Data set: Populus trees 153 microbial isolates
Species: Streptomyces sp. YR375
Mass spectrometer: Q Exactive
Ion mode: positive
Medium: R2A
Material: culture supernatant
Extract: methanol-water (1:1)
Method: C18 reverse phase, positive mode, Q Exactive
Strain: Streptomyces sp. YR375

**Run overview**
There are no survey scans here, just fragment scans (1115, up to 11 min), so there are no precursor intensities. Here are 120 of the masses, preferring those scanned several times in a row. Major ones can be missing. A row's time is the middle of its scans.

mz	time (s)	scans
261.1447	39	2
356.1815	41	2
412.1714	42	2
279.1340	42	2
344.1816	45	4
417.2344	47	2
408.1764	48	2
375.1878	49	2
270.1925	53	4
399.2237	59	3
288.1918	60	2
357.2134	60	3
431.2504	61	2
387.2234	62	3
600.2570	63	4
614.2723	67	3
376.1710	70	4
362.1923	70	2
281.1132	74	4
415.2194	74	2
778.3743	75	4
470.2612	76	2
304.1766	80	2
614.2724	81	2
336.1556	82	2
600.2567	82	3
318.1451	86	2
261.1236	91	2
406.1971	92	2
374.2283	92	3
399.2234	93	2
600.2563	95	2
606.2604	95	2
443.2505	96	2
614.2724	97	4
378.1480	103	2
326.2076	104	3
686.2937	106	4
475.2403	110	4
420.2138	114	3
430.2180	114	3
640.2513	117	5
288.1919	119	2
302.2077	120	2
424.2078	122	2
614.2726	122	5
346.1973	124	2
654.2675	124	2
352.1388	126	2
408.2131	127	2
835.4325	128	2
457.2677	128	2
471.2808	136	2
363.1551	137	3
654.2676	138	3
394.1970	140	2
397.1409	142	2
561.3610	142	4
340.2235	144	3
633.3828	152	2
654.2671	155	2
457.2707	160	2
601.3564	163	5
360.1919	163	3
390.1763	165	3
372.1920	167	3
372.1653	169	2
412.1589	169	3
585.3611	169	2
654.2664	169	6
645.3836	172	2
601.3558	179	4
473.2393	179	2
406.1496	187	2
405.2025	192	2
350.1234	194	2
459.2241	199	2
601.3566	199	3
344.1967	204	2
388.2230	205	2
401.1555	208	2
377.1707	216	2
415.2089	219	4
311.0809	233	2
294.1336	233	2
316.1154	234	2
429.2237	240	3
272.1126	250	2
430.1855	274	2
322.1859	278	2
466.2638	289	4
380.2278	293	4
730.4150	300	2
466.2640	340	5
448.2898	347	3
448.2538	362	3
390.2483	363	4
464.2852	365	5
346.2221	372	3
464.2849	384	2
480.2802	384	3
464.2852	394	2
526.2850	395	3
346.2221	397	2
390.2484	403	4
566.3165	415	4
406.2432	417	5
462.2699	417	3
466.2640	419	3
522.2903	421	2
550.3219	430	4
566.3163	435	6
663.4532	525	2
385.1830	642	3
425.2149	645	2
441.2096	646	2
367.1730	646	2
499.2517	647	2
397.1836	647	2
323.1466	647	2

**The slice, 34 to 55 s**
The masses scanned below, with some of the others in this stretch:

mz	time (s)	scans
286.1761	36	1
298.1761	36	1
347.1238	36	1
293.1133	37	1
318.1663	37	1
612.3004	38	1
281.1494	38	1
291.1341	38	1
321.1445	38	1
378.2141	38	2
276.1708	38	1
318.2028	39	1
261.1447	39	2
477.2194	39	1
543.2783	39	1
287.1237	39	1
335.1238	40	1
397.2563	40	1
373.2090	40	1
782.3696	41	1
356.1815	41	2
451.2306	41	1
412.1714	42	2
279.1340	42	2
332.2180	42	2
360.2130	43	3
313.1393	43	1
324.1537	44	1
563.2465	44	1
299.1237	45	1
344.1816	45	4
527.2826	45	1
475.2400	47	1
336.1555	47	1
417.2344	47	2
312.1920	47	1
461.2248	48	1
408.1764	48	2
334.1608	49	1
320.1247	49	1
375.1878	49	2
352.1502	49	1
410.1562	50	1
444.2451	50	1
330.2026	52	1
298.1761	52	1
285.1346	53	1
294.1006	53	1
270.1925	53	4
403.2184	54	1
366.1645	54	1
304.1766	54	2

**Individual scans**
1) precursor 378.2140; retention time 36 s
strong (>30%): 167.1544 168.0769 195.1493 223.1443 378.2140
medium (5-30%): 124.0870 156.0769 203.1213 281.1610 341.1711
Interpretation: The ion is C18H28N5O4+. (p = 0.91).
Peak formulas, by exact mass: 378.2140 C18H28N5O4+ (precursor) | 281.1610 C13H21N4O3+ (C5H7NO lost) | 223.1443 C12H19N2O2+ | 195.1493 C11H19N2O+ | 168.0769 C7H10N3O2+ | 167.1544 C10H19N2+ | 156.0769 C6H10N3O2+ | 124.0870 C6H10N3+

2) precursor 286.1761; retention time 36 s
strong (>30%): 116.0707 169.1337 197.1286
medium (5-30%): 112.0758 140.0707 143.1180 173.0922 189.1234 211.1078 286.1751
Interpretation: Ion C13H24N3O4+, likely [M+H]+ of C13H23N3O4; structure open. (p = 0.95).
Peak formulas, by exact mass: 286.1751 C13H24N3O4+ (precursor) | 211.1078 C10H15N2O3+ (C3H9NO lost) | 197.1286 C10H17N2O2+ (C3H7NO2 lost) | 189.1234 C8H17N2O3+ (C5H7NO lost) | 173.0922 C7H13N2O3+ | 169.1337 C9H17N2O+ | 143.1180 C7H15N2O+ | 140.0707 C7H10NO2+ | 116.0707 C5H10NO2+ | 112.0758 C6H10NO+

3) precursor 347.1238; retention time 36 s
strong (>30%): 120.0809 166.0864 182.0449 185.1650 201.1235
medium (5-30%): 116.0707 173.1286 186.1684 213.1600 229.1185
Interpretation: Fragments with one fitting formula: 120.0809 C8H10N+, 116.0707 C5H10NO2+. No formula scored well. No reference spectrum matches.

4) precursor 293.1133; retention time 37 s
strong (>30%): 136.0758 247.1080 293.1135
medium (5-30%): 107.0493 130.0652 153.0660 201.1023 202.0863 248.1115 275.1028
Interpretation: Ion C14H17N2O5+, likely [M+H]+ of C14H16N2O5; structure open. (p = 0.99).
Possible structures for C14H16N2O5 [M+H]+ (probability): O=C(O)CCC1NC(=O)C(Cc2ccc(O)cc2)NC1=O (in silico), p=17% | something else, p=83%
Peak formulas, by exact mass: 293.1135 C14H17N2O5+ (precursor) | 275.1028 C14H15N2O4+ (H2O lost) | 247.1080 C13H15N2O3+ (CH2O2 lost) | 202.0863 C12H12NO2+ (C2H5NO3 lost) | 201.1023 C12H13N2O+ (C2H4O4 lost) | 153.0660 C7H9N2O2+ | 136.0758 C8H10NO+ | 130.0652 C9H8N+ | 107.0493 C7H7O+

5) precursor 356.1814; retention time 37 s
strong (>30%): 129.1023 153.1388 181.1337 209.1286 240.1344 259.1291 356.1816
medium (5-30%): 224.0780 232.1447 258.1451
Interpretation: Ion C16H26N3O6+, likely [M+H]+ of C16H25N3O6; structure open. (p = 0.96).
Peak formulas, by exact mass: 356.1816 C16H26N3O6+ (precursor) | 259.1291 C11H19N2O5+ (C5H7NO lost) | 258.1451 C11H20N3O4+ (C5H6O2 lost) | 240.1344 C11H18N3O3+ | 232.1447 C13H18N3O+ | 209.1286 C11H17N2O2+ | 181.1337 C10H17N2O+ | 153.1388 C9H17N2+ | 129.1023 C6H13N2O+

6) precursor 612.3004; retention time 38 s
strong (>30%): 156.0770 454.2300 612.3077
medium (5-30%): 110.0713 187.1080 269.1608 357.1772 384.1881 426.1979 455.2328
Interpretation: Fragments with one fitting formula: 156.0770 C6H10N3O2+, 110.0713 C5H8N3+. No formula scored well. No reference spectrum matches.

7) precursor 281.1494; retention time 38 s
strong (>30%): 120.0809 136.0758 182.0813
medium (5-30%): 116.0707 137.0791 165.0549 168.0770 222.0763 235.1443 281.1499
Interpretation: Ion C14H21N2O4+, likely [M+H]+ of C14H20N2O4; structure open. (p = 0.95). Class: Carboxylic acids and derivatives.
Possible structures for C14H20N2O4 [M+H]+ (probability): Val-Tyr, CC(C)C(N)C(=O)NC(Cc1ccc(O)cc1)C(=O)O, p=13% | 2-(5-aminopentanoylamino)-3-(4-hydroxyphenyl)propanoic acid, NCCCCC(=O)NC(Cc1ccc(O)cc1)C(=O)O, p=9% | Tyrosyl-Valine, CC(C)C(NC(=O)C(N)Cc1ccc(O)cc1)C(=O)O, p=6% | something else, p=72%
Peak formulas, by exact mass: 281.1499 C14H21N2O4+ (precursor) | 235.1443 C13H19N2O2+ (CH2O2 lost) | 222.0763 C11H12NO4+ (C3H9N lost) | 182.0813 C9H12NO3+ (C5H9NO lost) | 165.0549 C9H9O3+ | 136.0758 C8H10NO+ | 120.0809 C8H10N+ | 116.0707 C5H10NO2+

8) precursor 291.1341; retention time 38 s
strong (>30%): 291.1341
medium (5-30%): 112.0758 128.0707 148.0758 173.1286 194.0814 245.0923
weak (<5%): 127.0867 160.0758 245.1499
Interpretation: Ion C15H19N2O4+, likely [M+H]+ of C15H18N2O4; structure open. This scan alone may not settle the call. (p = 0.73).
Possible structures for C15H18N2O4 [M+H]+ (probability): 2-(butanoylamino)-3-(5-hydroxy-1H-indol-3-yl)propanoic acid, CCCC(=O)NC(Cc1c[nH]c2ccc(O)cc12)C(=O)O, p=31% | something else, p=69%
Peak formulas, by exact mass: 291.1341 C15H19N2O4+ (precursor) | 245.0923 C13H13N2O3+ (C2H6O lost) | 194.0814 C10H12NO3+ (C5H7NO lost) | 160.0758 C10H10NO+ | 148.0758 C9H10NO+ | 128.0707 C6H10NO2+ | 127.0867 C6H11N2O+ | 112.0758 C6H10NO+

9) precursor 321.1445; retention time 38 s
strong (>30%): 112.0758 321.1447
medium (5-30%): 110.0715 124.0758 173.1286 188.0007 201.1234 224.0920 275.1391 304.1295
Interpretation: Ion C16H21N2O5+, likely [M+H]+ of C16H20N2O5; structure open. (p = 0.94).
Peak formulas, by exact mass: 321.1447 C16H21N2O5+ (precursor) | 275.1391 C15H19N2O3+ (CH2O2 lost) | 224.0920 C11H14NO4+ (C5H7NO lost) | 201.1234 C9H17N2O3+ | 173.1286 C8H17N2O2+ | 124.0758 C7H10NO+ | 112.0758 C6H10NO+

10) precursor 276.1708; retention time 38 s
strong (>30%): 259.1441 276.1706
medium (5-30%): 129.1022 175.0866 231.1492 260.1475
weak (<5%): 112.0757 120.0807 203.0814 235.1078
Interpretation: Ion C15H22N3O2+, likely [M+H]+ of C15H21N3O2; structure open. (p = 0.72). Class: Carboxylic acids and derivatives.
Possible structures for C15H21N3O2 [M+H]+ (probability): 3-(4-aminobutyl)-6-benzylpiperazine-2,5-dione, NCCCCC1NC(=O)C(Cc2ccccc2)NC1=O, p=39% | something else, p=61%
Peak formulas, by exact mass: 276.1706 C15H22N3O2+ (precursor) | 259.1441 C15H19N2O2+ (NH3 lost) | 231.1492 C14H19N2O+ (CH3NO lost) | 203.0814 C11H11N2O2+ (C4H11N lost) | 175.0866 C10H11N2O+ | 129.1022 C6H13N2O+ | 120.0807 C8H10N+

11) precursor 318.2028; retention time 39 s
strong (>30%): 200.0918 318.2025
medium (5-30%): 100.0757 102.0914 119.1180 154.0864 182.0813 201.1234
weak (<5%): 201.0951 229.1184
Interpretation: Ion C14H28N3O5+, likely [M+H]+ of C14H27N3O5; structure open. (p = 0.88).
Possible structures for C14H27N3O5 [M+H]+ (probability): NCCCCCN(O)C(=O)CCC(=O)NCCCCC(=O)O (in silico), p=13% | CC(C)C(NC(=O)CCC(=O)N(O)CCCCCN)C(=O)O (in silico), p=3% | something else, p=84%
Peak formulas, by exact mass: 318.2025 C14H28N3O5+ (precursor) | 201.1234 C9H17N2O3+ | 200.0918 C9H14NO4+ | 154.0864 C8H12NO2+ | 119.1180 C5H15N2O+ | 102.0914 C5H12NO+ | 100.0757 C5H10NO+

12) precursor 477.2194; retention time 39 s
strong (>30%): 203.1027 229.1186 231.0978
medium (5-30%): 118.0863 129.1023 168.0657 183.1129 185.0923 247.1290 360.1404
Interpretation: Ion C19H33N4O10+, likely [M+H]+ of C19H32N4O10; structure open. (p = 0.98).
Peak formulas, by exact mass: 360.1404 C14H22N3O8+ | 247.1290 C10H19N2O5+ | 231.0978 C9H15N2O5+ | 229.1186 C10H17N2O4+ | 203.1027 C8H15N2O4+ | 185.0923 C8H13N2O3+ | 183.1129 C9H15N2O2+ | 168.0657 C8H10NO3+ | 129.1023 C6H13N2O+ | 118.0863 C5H12NO2+

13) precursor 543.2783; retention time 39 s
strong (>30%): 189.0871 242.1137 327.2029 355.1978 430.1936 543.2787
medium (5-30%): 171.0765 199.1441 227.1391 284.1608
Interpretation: Best ion formula, uncertain: C23H39N6O9+. This spectrum alone may not be enough to confirm it. (p = 0.55).
Peak formulas, by exact mass: 543.2787 C23H39N6O9+ (precursor) | 430.1936 C17H28N5O8+ | 284.1608 C13H22N3O4+ | 242.1137 C10H16N3O4+ | 227.1391 C11H19N2O3+ | 199.1441 C10H19N2O2+ | 189.0871 C7H13N2O4+ | 171.0765 C7H11N2O3+

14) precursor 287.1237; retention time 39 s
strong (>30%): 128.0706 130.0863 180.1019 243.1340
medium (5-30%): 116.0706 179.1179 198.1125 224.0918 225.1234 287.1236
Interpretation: The ion is C12H19N2O6+. (p = 0.99). Class: Carboxylic acids and derivatives.
Peak formulas, by exact mass: 287.1236 C12H19N2O6+ (precursor) | 243.1340 C11H19N2O4+ (CO2 lost) | 225.1234 C11H17N2O3+ (CH2O3 lost) | 224.0918 C11H14NO4+ (CH5NO2 lost) | 198.1125 C10H16NO3+ (C2H3NO3 lost) | 180.1019 C10H14NO2+ | 179.1179 C10H15N2O+ | 130.0863 C6H12NO2+ | 128.0706 C6H10NO2+ | 116.0706 C5H10NO2+

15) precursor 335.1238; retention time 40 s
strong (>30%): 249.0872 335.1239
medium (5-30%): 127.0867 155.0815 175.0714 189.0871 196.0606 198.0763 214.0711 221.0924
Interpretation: Formula candidates: C16H19N2O6+, score 0.63. If right, neutral C16H18N2O6, [M+H]+. Assuming C16H19N2O6+: fragments: 249.0872 C12H13N2O4+, 221.0924 C11H13N2O3+, 214.0711 C9H12NO5+, 198.0763 C9H12NO4+, 196.0606 C9H10NO4+, 189.0871 C7H13N2O4+, 175.0714 C6H11N2O4+, 155.0815 C7H11N2O2+, 127.0867 C6H11N2O+. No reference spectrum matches.

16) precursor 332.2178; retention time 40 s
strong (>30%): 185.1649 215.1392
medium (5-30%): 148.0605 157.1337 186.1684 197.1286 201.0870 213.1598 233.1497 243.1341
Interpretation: Ion C15H30N3O5+, likely [M+H]+ of C15H29N3O5; structure open. (p = 0.98).
Peak formulas, by exact mass: 243.1341 C11H19N2O4+ (C4H11NO lost) | 233.1497 C10H21N2O4+ (C5H9NO lost) | 215.1392 C10H19N2O3+ | 213.1598 C11H21N2O2+ | 201.0870 C8H13N2O4+ | 197.1286 C10H17N2O2+ | 185.1649 C10H21N2O+ | 157.1337 C8H17N2O+ | 148.0605 C5H10NO4+

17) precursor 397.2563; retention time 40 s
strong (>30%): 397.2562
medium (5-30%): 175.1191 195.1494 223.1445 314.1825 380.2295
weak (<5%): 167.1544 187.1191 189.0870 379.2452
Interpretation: Ion C18H33N6O4+, likely [M+H]+ of C18H32N6O4; structure open. (p = 0.71).
Peak formulas, by exact mass: 397.2562 C18H33N6O4+ (precursor) | 380.2295 C18H30N5O4+ (NH3 lost) | 379.2452 C18H31N6O3+ (H2O lost) | 314.1825 C13H24N5O4+ (C5H9N lost) | 223.1445 C12H19N2O2+ | 195.1494 C11H19N2O+ | 189.0870 C7H13N2O4+ | 187.1191 C7H15N4O2+ | 175.1191 C6H15N4O2+ | 167.1544 C10H19N2+

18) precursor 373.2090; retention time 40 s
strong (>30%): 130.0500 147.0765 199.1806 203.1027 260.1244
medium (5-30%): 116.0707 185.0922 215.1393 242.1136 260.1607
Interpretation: Best ion formula, uncertain: C16H29N4O6+. (p = 0.82).
Peak formulas, by exact mass: 260.1607 C11H22N3O4+ | 260.1244 C10H18N3O5+ | 242.1136 C10H16N3O4+ | 215.1393 C10H19N2O3+ | 203.1027 C8H15N2O4+ | 199.1806 C11H23N2O+ | 185.0922 C8H13N2O3+ | 147.0765 C5H11N2O3+ | 130.0500 C5H8NO3+ | 116.0707 C5H10NO2+

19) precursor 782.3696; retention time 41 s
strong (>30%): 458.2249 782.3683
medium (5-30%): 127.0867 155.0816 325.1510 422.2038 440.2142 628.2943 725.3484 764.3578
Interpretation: Mass differences fit H2O to 764.3578. Fragments with one fitting formula: 155.0816 C7H11N2O2+, 127.0867 C6H11N2O+. No formula scored well. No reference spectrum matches.

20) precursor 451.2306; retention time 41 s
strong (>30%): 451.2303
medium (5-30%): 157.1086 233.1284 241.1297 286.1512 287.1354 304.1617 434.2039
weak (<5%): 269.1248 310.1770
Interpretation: Tentatively Arg-Glu-Phe, NC(N)=NCCCC(N)C(=O)NC(CCC(=O)O)C(=O)NC(Cc1ccccc1)C(=O)O or a related isomer (C20H30N6O6, [M+H]+). (p = 0.52).
Possible structures for C20H30N6O6 [M+H]+ (probability): Arg-Glu-Phe, NC(N)=NCCCC(N)C(=O)NC(CCC(=O)O)C(=O)NC(Cc1ccccc1)C(=O)O, p=22% | something else, p=78%
Peak formulas, by exact mass: 451.2303 C20H31N6O6+ (precursor) | 434.2039 C20H28N5O6+ (NH3 lost) | 310.1770 C15H24N3O4+ | 304.1617 C11H22N5O5+ | 287.1354 C11H19N4O5+ | 286.1512 C11H20N5O4+ | 269.1248 C11H17N4O4+ | 241.1297 C10H17N4O3+ | 233.1284 C13H17N2O2+ | 157.1086 C6H13N4O+

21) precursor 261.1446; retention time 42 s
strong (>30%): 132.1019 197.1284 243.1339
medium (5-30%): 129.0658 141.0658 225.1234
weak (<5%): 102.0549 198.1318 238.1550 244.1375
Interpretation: Tentatively Glu-Leu, CC(C)CC(NC(=O)C(N)CCC(=O)O)C(=O)O or a related isomer (C11H20N2O5, [M+H]+). (p = 0.50).
Possible structures for C11H20N2O5 [M+H]+ (probability): Glu-Leu, CC(C)CC(NC(=O)C(N)CCC(=O)O)C(=O)O, p=34% | glutamylisoleucine, CCC(C)C(NC(=O)C(N)CCC(=O)O)C(=O)O, p=5% | something else, p=61%
Peak formulas, by exact mass: 243.1339 C11H19N2O4+ (H2O lost) | 225.1234 C11H17N2O3+ (2 H2O lost) | 197.1284 C10H17N2O2+ (CH2O2 + H2O lost) | 141.0658 C6H9N2O2+ | 132.1019 C6H14NO2+ | 129.0658 C5H9N2O2+

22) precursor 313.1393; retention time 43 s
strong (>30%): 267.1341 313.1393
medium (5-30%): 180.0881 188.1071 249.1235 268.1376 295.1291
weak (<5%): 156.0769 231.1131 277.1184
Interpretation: Ion C14H21N2O6+, likely [M+H]+ of C14H20N2O6; structure open. (p = 0.94).
Peak formulas, by exact mass: 313.1393 C14H21N2O6+ (precursor) | 295.1291 C14H19N2O5+ (H2O lost) | 277.1184 C14H17N2O4+ (2 H2O lost) | 267.1341 C13H19N2O4+ (CH2O2 lost) | 249.1235 C13H17N2O3+ (CH2O2 + H2O lost) | 231.1131 C13H15N2O2+ | 188.1071 C12H14NO+

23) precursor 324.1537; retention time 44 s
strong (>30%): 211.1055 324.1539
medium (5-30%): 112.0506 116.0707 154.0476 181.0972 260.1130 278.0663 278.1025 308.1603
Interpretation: Ion C13H23N3NaO5+, likely [M+Na]+ of C13H23N3O5; structure open. This ion alone may not settle the call. (p = 0.83).
Peak formulas, by exact mass: 324.1539 C13H23N3NaO5+ (precursor) | 211.1055 C8H16N2NaO3+ | 181.0972 C9H13N2O2+ | 154.0476 C5H9NNaO3+ | 116.0707 C5H10NO2+ | 112.0506 C4H6N3O+

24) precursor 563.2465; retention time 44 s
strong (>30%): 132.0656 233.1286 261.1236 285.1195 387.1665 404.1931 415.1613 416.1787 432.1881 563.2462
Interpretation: Best ion formula, uncertain: C23H36N6NaO9+. This ion alone may not settle the call. (p = 0.54).
Peak formulas, by exact mass: 563.2462 C23H36N6NaO9+ (precursor) | 432.1881 C20H26N5O6+ | 415.1613 C20H23N4O6+ | 285.1195 C11H17N4O5+ | 261.1236 C14H17N2O3+ | 233.1286 C13H17N2O2+ | 132.0656 C5H10NO3+

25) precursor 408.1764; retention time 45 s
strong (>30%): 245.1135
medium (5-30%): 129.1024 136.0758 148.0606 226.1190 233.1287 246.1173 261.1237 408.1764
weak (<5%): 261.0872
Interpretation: Tentatively Tyr-Pro-Glu, NC(Cc1ccc(O)cc1)C(=O)N1CCCC1C(=O)NC(CCC(=O)O)C(=O)O or a related isomer (C19H25N3O7, [M+H]+). (p = 0.52).
Possible structures for C19H25N3O7 [M+H]+ (probability): Tyr-Pro-Glu, NC(Cc1ccc(O)cc1)C(=O)N1CCCC1C(=O)NC(CCC(=O)O)C(=O)O, p=34% | something else, p=66%
Peak formulas, by exact mass: 408.1764 C19H26N3O7+ (precursor) | 261.1237 C14H17N2O3+ | 245.1135 C10H17N2O5+ | 233.1287 C13H17N2O2+ | 226.1190 C10H16N3O3+ | 148.0606 C5H10NO4+ | 136.0758 C8H10NO+ | 129.1024 C6H13N2O+

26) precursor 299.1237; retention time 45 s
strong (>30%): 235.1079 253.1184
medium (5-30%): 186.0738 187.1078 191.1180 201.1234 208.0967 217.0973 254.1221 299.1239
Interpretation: Ion C13H19N2O6+, likely [M+H]+ of C13H18N2O6; structure open. (p = 0.96).
Peak formulas, by exact mass: 299.1239 C13H19N2O6+ (precursor) | 253.1184 C12H17N2O4+ (CH2O2 lost) | 235.1079 C12H15N2O3+ (CH2O2 + H2O lost) | 217.0973 C12H13N2O2+ | 208.0967 C11H14NO3+ (C2H5NO3 lost) | 201.1234 C9H17N2O3+ (C4H2O3 lost) | 191.1180 C11H15N2O+ | 187.1078 C8H15N2O3+

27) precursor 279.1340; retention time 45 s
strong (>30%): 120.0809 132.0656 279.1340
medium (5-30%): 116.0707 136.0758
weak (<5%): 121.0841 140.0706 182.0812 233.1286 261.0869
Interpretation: The ion is C14H19N2O4+. (p = 1.00).
Peak formulas, by exact mass: 279.1340 C14H19N2O4+ (precursor) | 136.0758 C8H10NO+ | 132.0656 C5H10NO3+ | 120.0809 C8H10N+ | 116.0707 C5H10NO2+

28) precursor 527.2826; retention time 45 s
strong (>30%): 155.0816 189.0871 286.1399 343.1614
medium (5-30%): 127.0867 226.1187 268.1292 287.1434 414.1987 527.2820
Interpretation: Ion C23H39N6O8+, likely [M+H]+ of C23H38N6O8; structure open. (p = 0.84).
Peak formulas, by exact mass: 527.2820 C23H39N6O8+ (precursor) | 414.1987 C17H28N5O7+ | 343.1614 C14H23N4O6+ | 286.1399 C12H20N3O5+ | 268.1292 C12H18N3O4+ | 226.1187 C10H16N3O3+ | 189.0871 C7H13N2O4+ | 155.0816 C7H11N2O2+ | 127.0867 C6H11N2O+

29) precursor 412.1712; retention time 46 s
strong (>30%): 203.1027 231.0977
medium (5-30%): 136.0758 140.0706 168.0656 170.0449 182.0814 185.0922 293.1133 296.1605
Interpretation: Tentatively Thr-Glu-Tyr, CC(O)C(N)C(=O)NC(CCC(=O)O)C(=O)NC(Cc1ccc(O)cc1)C(=O)O or a related isomer (C18H25N3O8, [M+H]+). (p = 0.52).
Possible structures for C18H25N3O8 [M+H]+ (probability): Thr-Glu-Tyr, CC(O)C(N)C(=O)NC(CCC(=O)O)C(=O)NC(Cc1ccc(O)cc1)C(=O)O, p=25% | something else, p=75%
Peak formulas, by exact mass: 296.1605 C14H22N3O4+ | 293.1133 C14H17N2O5+ | 231.0977 C9H15N2O5+ | 203.1027 C8H15N2O4+ | 185.0922 C8H13N2O3+ | 182.0814 C9H12NO3+ | 170.0449 C7H8NO4+ | 168.0656 C8H10NO3+ | 140.0706 C7H10NO2+ | 136.0758 C8H10NO+

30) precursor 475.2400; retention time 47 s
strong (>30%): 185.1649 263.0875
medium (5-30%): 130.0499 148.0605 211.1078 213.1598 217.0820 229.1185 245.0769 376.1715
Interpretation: Ion C20H35N4O9+, likely [M+H]+ of C20H34N4O9; structure open. (p = 1.00). Class: Polypeptides.
Peak formulas, by exact mass: 376.1715 C15H26N3O8+ (C5H9NO lost) | 263.0875 C9H15N2O7+ | 245.0769 C9H13N2O6+ | 229.1185 C10H17N2O4+ | 217.0820 C8H13N2O5+ | 213.1598 C11H21N2O2+ | 211.1078 C10H15N2O3+ | 185.1649 C10H21N2O+ | 148.0605 C5H10NO4+ | 130.0499 C5H8NO3+

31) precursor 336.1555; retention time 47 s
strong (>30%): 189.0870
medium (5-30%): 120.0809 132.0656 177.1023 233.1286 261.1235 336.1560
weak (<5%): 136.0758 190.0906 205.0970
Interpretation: Ion C16H22N3O5+, likely [M+H]+ of C16H21N3O5; structure open. (p = 1.00).
Possible structures for C16H21N3O5 [M+H]+ (probability): NC(Cc1ccccc1)C(=O)NCC(=O)N1CC(O)CC1C(=O)O (in silico), p=14% | NC(Cc1ccccc1)C(=O)N1CC(O)CC1C(=O)NCC(=O)O (in silico), p=6% | something else, p=80%
Peak formulas, by exact mass: 336.1560 C16H22N3O5+ (precursor) | 261.1235 C14H17N2O3+ (C2H5NO2 lost) | 233.1286 C13H17N2O2+ | 189.0870 C7H13N2O4+ | 177.1023 C10H13N2O+ | 132.0656 C5H10NO3+ | 120.0809 C8H10N+

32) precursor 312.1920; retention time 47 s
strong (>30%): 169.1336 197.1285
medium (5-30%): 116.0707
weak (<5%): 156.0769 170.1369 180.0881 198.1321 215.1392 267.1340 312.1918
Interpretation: The ion is C15H26N3O4+. (p = 1.00).
Peak formulas, by exact mass: 312.1918 C15H26N3O4+ (precursor) | 215.1392 C10H19N2O3+ (C5H7NO lost) | 197.1285 C10H17N2O2+ | 169.1336 C9H17N2O+ | 116.0707 C5H10NO2+

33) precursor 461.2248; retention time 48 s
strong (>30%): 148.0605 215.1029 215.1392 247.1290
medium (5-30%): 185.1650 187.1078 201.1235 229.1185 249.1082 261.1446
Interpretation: Best ion formula, uncertain: C19H33N4O9+. (p = 0.57).
Possible structures for C19H32N4O9 [M+H]+ (probability): CC(=O)NC(C)C(=O)NC(C(=O)NC(C(=O)NC(CCC(=O)O)C(=O)O)C(C)C)C(C)O, p=8% | CC(C)C(NC(=O)C(N)CC(=O)O)C(=O)NC(C(=O)NC(CCC(=O)O)C(=O)O)C(C)C (in silico), p=5% | something else, p=87%
Peak formulas, by exact mass: 261.1446 C11H21N2O5+ | 249.1082 C9H17N2O6+ | 247.1290 C10H19N2O5+ | 229.1185 C10H17N2O4+ | 215.1392 C10H19N2O3+ | 215.1029 C9H15N2O4+ | 201.1235 C9H17N2O3+ | 187.1078 C8H15N2O3+ | 185.1650 C10H21N2O+ | 148.0605 C5H10NO4+

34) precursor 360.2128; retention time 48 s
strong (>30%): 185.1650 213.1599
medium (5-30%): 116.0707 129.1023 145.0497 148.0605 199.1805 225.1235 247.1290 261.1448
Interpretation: Ion C16H30N3O6+, likely [M+H]+ of C16H29N3O6; structure open. (p = 0.94).
Peak formulas, by exact mass: 261.1448 C11H21N2O5+ (C5H9NO lost) | 247.1290 C10H19N2O5+ | 225.1235 C11H17N2O3+ | 213.1599 C11H21N2O2+ | 199.1805 C11H23N2O+ | 185.1650 C10H21N2O+ | 148.0605 C5H10NO4+ | 145.0497 C6H9O4+ | 129.1023 C6H13N2O+ | 116.0707 C5H10NO2+

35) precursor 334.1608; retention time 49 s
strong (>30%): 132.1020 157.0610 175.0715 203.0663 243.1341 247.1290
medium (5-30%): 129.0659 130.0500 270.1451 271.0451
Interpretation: Ion C13H24N3O7+, likely [M+H]+ of C13H23N3O7; structure open. (p = 0.99).
Peak formulas, by exact mass: 270.1451 C12H20N3O4+ (CH2O2 + H2O lost) | 247.1290 C10H19N2O5+ (C3H5NO2 lost) | 243.1341 C11H19N2O4+ (C2H5NO3 lost) | 203.0663 C7H11N2O5+ | 175.0715 C6H11N2O4+ | 157.0610 C6H9N2O3+ | 132.1020 C6H14NO2+ | 130.0500 C5H8NO3+ | 129.0659 C5H9N2O2+

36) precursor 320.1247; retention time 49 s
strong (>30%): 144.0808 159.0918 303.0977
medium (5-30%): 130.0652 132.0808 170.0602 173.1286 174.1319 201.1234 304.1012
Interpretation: Tentatively Tryptophyl-Aspartate, NC(Cc1c[nH]c2ccccc12)C(=O)NC(CC(=O)O)C(=O)O or a related isomer (C15H17N3O5, [M+H]+). (p = 0.68). Class: Carboxylic acids and derivatives.
Peak formulas, by exact mass: 303.0977 C15H15N2O5+ (NH3 lost) | 170.0602 C11H8NO+ | 159.0918 C10H11N2+ | 144.0808 C10H10N+ | 132.0808 C9H10N+ | 130.0652 C9H8N+

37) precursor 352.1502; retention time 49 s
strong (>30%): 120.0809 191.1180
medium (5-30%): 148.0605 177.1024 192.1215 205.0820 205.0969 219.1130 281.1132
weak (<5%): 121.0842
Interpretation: Ion C16H22N3O6+, likely [M+H]+ of C16H21N3O6; structure open. (p = 0.96).
Peak formulas, by exact mass: 281.1132 C13H17N2O5+ (C3H5NO lost) | 219.1130 C12H15N2O2+ | 205.0969 C11H13N2O2+ | 205.0820 C7H13N2O5+ | 191.1180 C11H15N2O+ | 177.1024 C10H13N2O+ | 148.0605 C5H10NO4+ | 120.0809 C8H10N+

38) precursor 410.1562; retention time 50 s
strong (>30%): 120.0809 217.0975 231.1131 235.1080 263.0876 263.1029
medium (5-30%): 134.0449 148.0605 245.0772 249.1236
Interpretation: Tentatively Phe-Asp-Glu, NC(Cc1ccccc1)C(=O)NC(CC(=O)O)C(=O)NC(CCC(=O)O)C(=O)O or a related isomer (C18H23N3O8, [M+H]+). (p = 0.70).
Peak formulas, by exact mass: 263.1029 C13H15N2O4+ | 263.0876 C9H15N2O7+ | 249.1236 C13H17N2O3+ | 245.0772 C9H13N2O6+ | 235.1080 C12H15N2O3+ | 231.1131 C13H15N2O2+ | 217.0975 C12H13N2O2+ | 148.0605 C5H10NO4+ | 134.0449 C4H8NO4+ | 120.0809 C8H10N+

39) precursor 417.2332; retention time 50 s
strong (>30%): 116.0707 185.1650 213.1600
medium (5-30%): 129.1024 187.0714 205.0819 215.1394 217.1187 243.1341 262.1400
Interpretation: Ion C18H33N4O7+, likely [M+H]+ of C18H32N4O7; structure open. This scan alone may not settle the call. (p = 0.81).
Peak formulas, by exact mass: 262.1400 C10H20N3O5+ | 243.1341 C11H19N2O4+ | 217.1187 C9H17N2O4+ | 215.1394 C10H19N2O3+ | 213.1600 C11H21N2O2+ | 205.0819 C7H13N2O5+ | 187.0714 C7H11N2O4+ | 185.1650 C10H21N2O+ | 129.1024 C6H13N2O+ | 116.0707 C5H10NO2+

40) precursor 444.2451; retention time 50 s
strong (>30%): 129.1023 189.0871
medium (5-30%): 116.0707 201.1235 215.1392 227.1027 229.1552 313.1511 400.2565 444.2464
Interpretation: Best ion formula, uncertain: C19H34N5O7+. This scan alone may not settle the call. (p = 0.79).
Peak formulas, by exact mass: 444.2464 C19H34N5O7+ (precursor) | 400.2565 C18H34N5O5+ (CO2 lost) | 313.1511 C13H21N4O5+ | 229.1552 C11H21N2O3+ | 227.1027 C10H15N2O4+ | 215.1392 C10H19N2O3+ | 201.1235 C9H17N2O3+ | 189.0871 C7H13N2O4+ | 129.1023 C6H13N2O+ | 116.0707 C5H10NO2+

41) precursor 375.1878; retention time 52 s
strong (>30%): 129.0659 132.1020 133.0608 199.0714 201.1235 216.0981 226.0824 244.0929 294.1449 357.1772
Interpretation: Tentatively Glu-Asn-Ile, CCC(C)C(NC(=O)C(CC(N)=O)NC(=O)C(N)CCC(=O)O)C(=O)O or a related isomer (C15H26N4O7, [M+H]+). (p = 0.51).
Peak formulas, by exact mass: 357.1772 C15H25N4O6+ (H2O lost) | 294.1449 C14H20N3O4+ | 244.0929 C9H14N3O5+ | 226.0824 C9H12N3O4+ | 216.0981 C8H14N3O4+ | 201.1235 C9H17N2O3+ | 199.0714 C8H11N2O4+ | 133.0608 C4H9N2O3+ | 132.1020 C6H14NO2+ | 129.0659 C5H9N2O2+

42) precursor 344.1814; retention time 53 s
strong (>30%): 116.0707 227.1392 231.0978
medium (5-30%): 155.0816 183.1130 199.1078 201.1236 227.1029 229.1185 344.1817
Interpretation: Ion C15H26N3O6+, likely [M+H]+ of C15H25N3O6; structure open. (p = 0.96).
Peak formulas, by exact mass: 344.1817 C15H26N3O6+ (precursor) | 231.0978 C9H15N2O5+ | 229.1185 C10H17N2O4+ | 227.1392 C11H19N2O3+ | 227.1029 C10H15N2O4+ | 201.1236 C9H17N2O3+ | 199.1078 C9H15N2O3+ | 183.1130 C9H15N2O2+ | 155.0816 C7H11N2O2+ | 116.0707 C5H10NO2+

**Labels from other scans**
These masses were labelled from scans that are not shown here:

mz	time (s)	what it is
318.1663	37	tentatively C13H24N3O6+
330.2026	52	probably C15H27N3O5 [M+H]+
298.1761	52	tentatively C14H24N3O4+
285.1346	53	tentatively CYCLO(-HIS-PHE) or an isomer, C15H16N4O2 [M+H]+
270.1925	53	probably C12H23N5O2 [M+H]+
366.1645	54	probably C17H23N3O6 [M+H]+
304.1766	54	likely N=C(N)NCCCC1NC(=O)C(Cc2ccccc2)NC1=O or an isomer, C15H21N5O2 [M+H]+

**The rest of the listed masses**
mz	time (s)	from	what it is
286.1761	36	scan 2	probably C13H23N3O4 [M+H]+
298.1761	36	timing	probably [M+NH4]+ of the molecule that gives 281.1494 (C14H20N2O4)
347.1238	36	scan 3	no label
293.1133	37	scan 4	probably C14H16N2O5 [M+H]+
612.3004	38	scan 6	no label
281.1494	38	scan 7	probably C14H20N2O4 [M+H]+
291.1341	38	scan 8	probably C15H18N2O4 [M+H]+
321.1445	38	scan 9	probably C16H20N2O5 [M+H]+
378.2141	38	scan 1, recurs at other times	C18H28N5O4+ (perhaps background, or a peak's tail)
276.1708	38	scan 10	probably C15H21N3O2 [M+H]+
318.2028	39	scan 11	probably C14H27N3O5 [M+H]+
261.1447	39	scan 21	tentatively Glu-Leu or an isomer, C11H20N2O5 [M+H]+
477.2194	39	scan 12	probably C19H32N4O10 [M+H]+
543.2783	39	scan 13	tentatively C23H39N6O9+
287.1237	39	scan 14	C12H19N2O6+
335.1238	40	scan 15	no label
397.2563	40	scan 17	probably C18H32N6O4 [M+H]+
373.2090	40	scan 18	tentatively C16H29N4O6+
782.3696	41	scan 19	no label
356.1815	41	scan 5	probably C16H25N3O6 [M+H]+
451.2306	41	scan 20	tentatively Arg-Glu-Phe or an isomer, C20H30N6O6 [M+H]+
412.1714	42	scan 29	tentatively Thr-Glu-Tyr or an isomer, C18H25N3O8 [M+H]+
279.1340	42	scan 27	C14H19N2O4+
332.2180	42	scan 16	probably C15H29N3O5 [M+H]+
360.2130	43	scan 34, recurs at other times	probably C16H29N3O6 [M+H]+ (perhaps background, or a peak's tail)
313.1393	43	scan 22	probably C14H20N2O6 [M+H]+
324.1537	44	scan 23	probably C13H23N3O5 [M+Na]+
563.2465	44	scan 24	tentatively C23H36N6NaO9+
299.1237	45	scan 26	probably C13H18N2O6 [M+H]+
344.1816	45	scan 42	probably C15H25N3O6 [M+H]+
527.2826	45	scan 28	probably C23H38N6O8 [M+H]+
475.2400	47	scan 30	probably C20H34N4O9 [M+H]+
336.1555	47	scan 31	probably C16H21N3O5 [M+H]+
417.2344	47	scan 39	probably C18H32N4O7 [M+H]+
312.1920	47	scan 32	C15H26N3O4+
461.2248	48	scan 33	tentatively C19H33N4O9+
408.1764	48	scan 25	tentatively Tyr-Pro-Glu or an isomer, C19H25N3O7 [M+H]+
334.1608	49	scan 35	probably C13H23N3O7 [M+H]+
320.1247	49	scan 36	tentatively Tryptophyl-Aspartate or an isomer, C15H17N3O5 [M+H]+
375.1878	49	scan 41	tentatively Glu-Asn-Ile or an isomer, C15H26N4O7 [M+H]+
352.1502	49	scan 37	probably C16H21N3O6 [M+H]+
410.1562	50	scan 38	tentatively Phe-Asp-Glu or an isomer, C18H23N3O8 [M+H]+
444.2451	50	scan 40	tentatively C19H34N5O7+
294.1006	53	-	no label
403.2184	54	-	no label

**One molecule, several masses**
- At 38 s, 2 masses probably come from one molecule, C14H20N2O4: 281.1494 [M+H]+ and 298.1761 [M+NH4]+.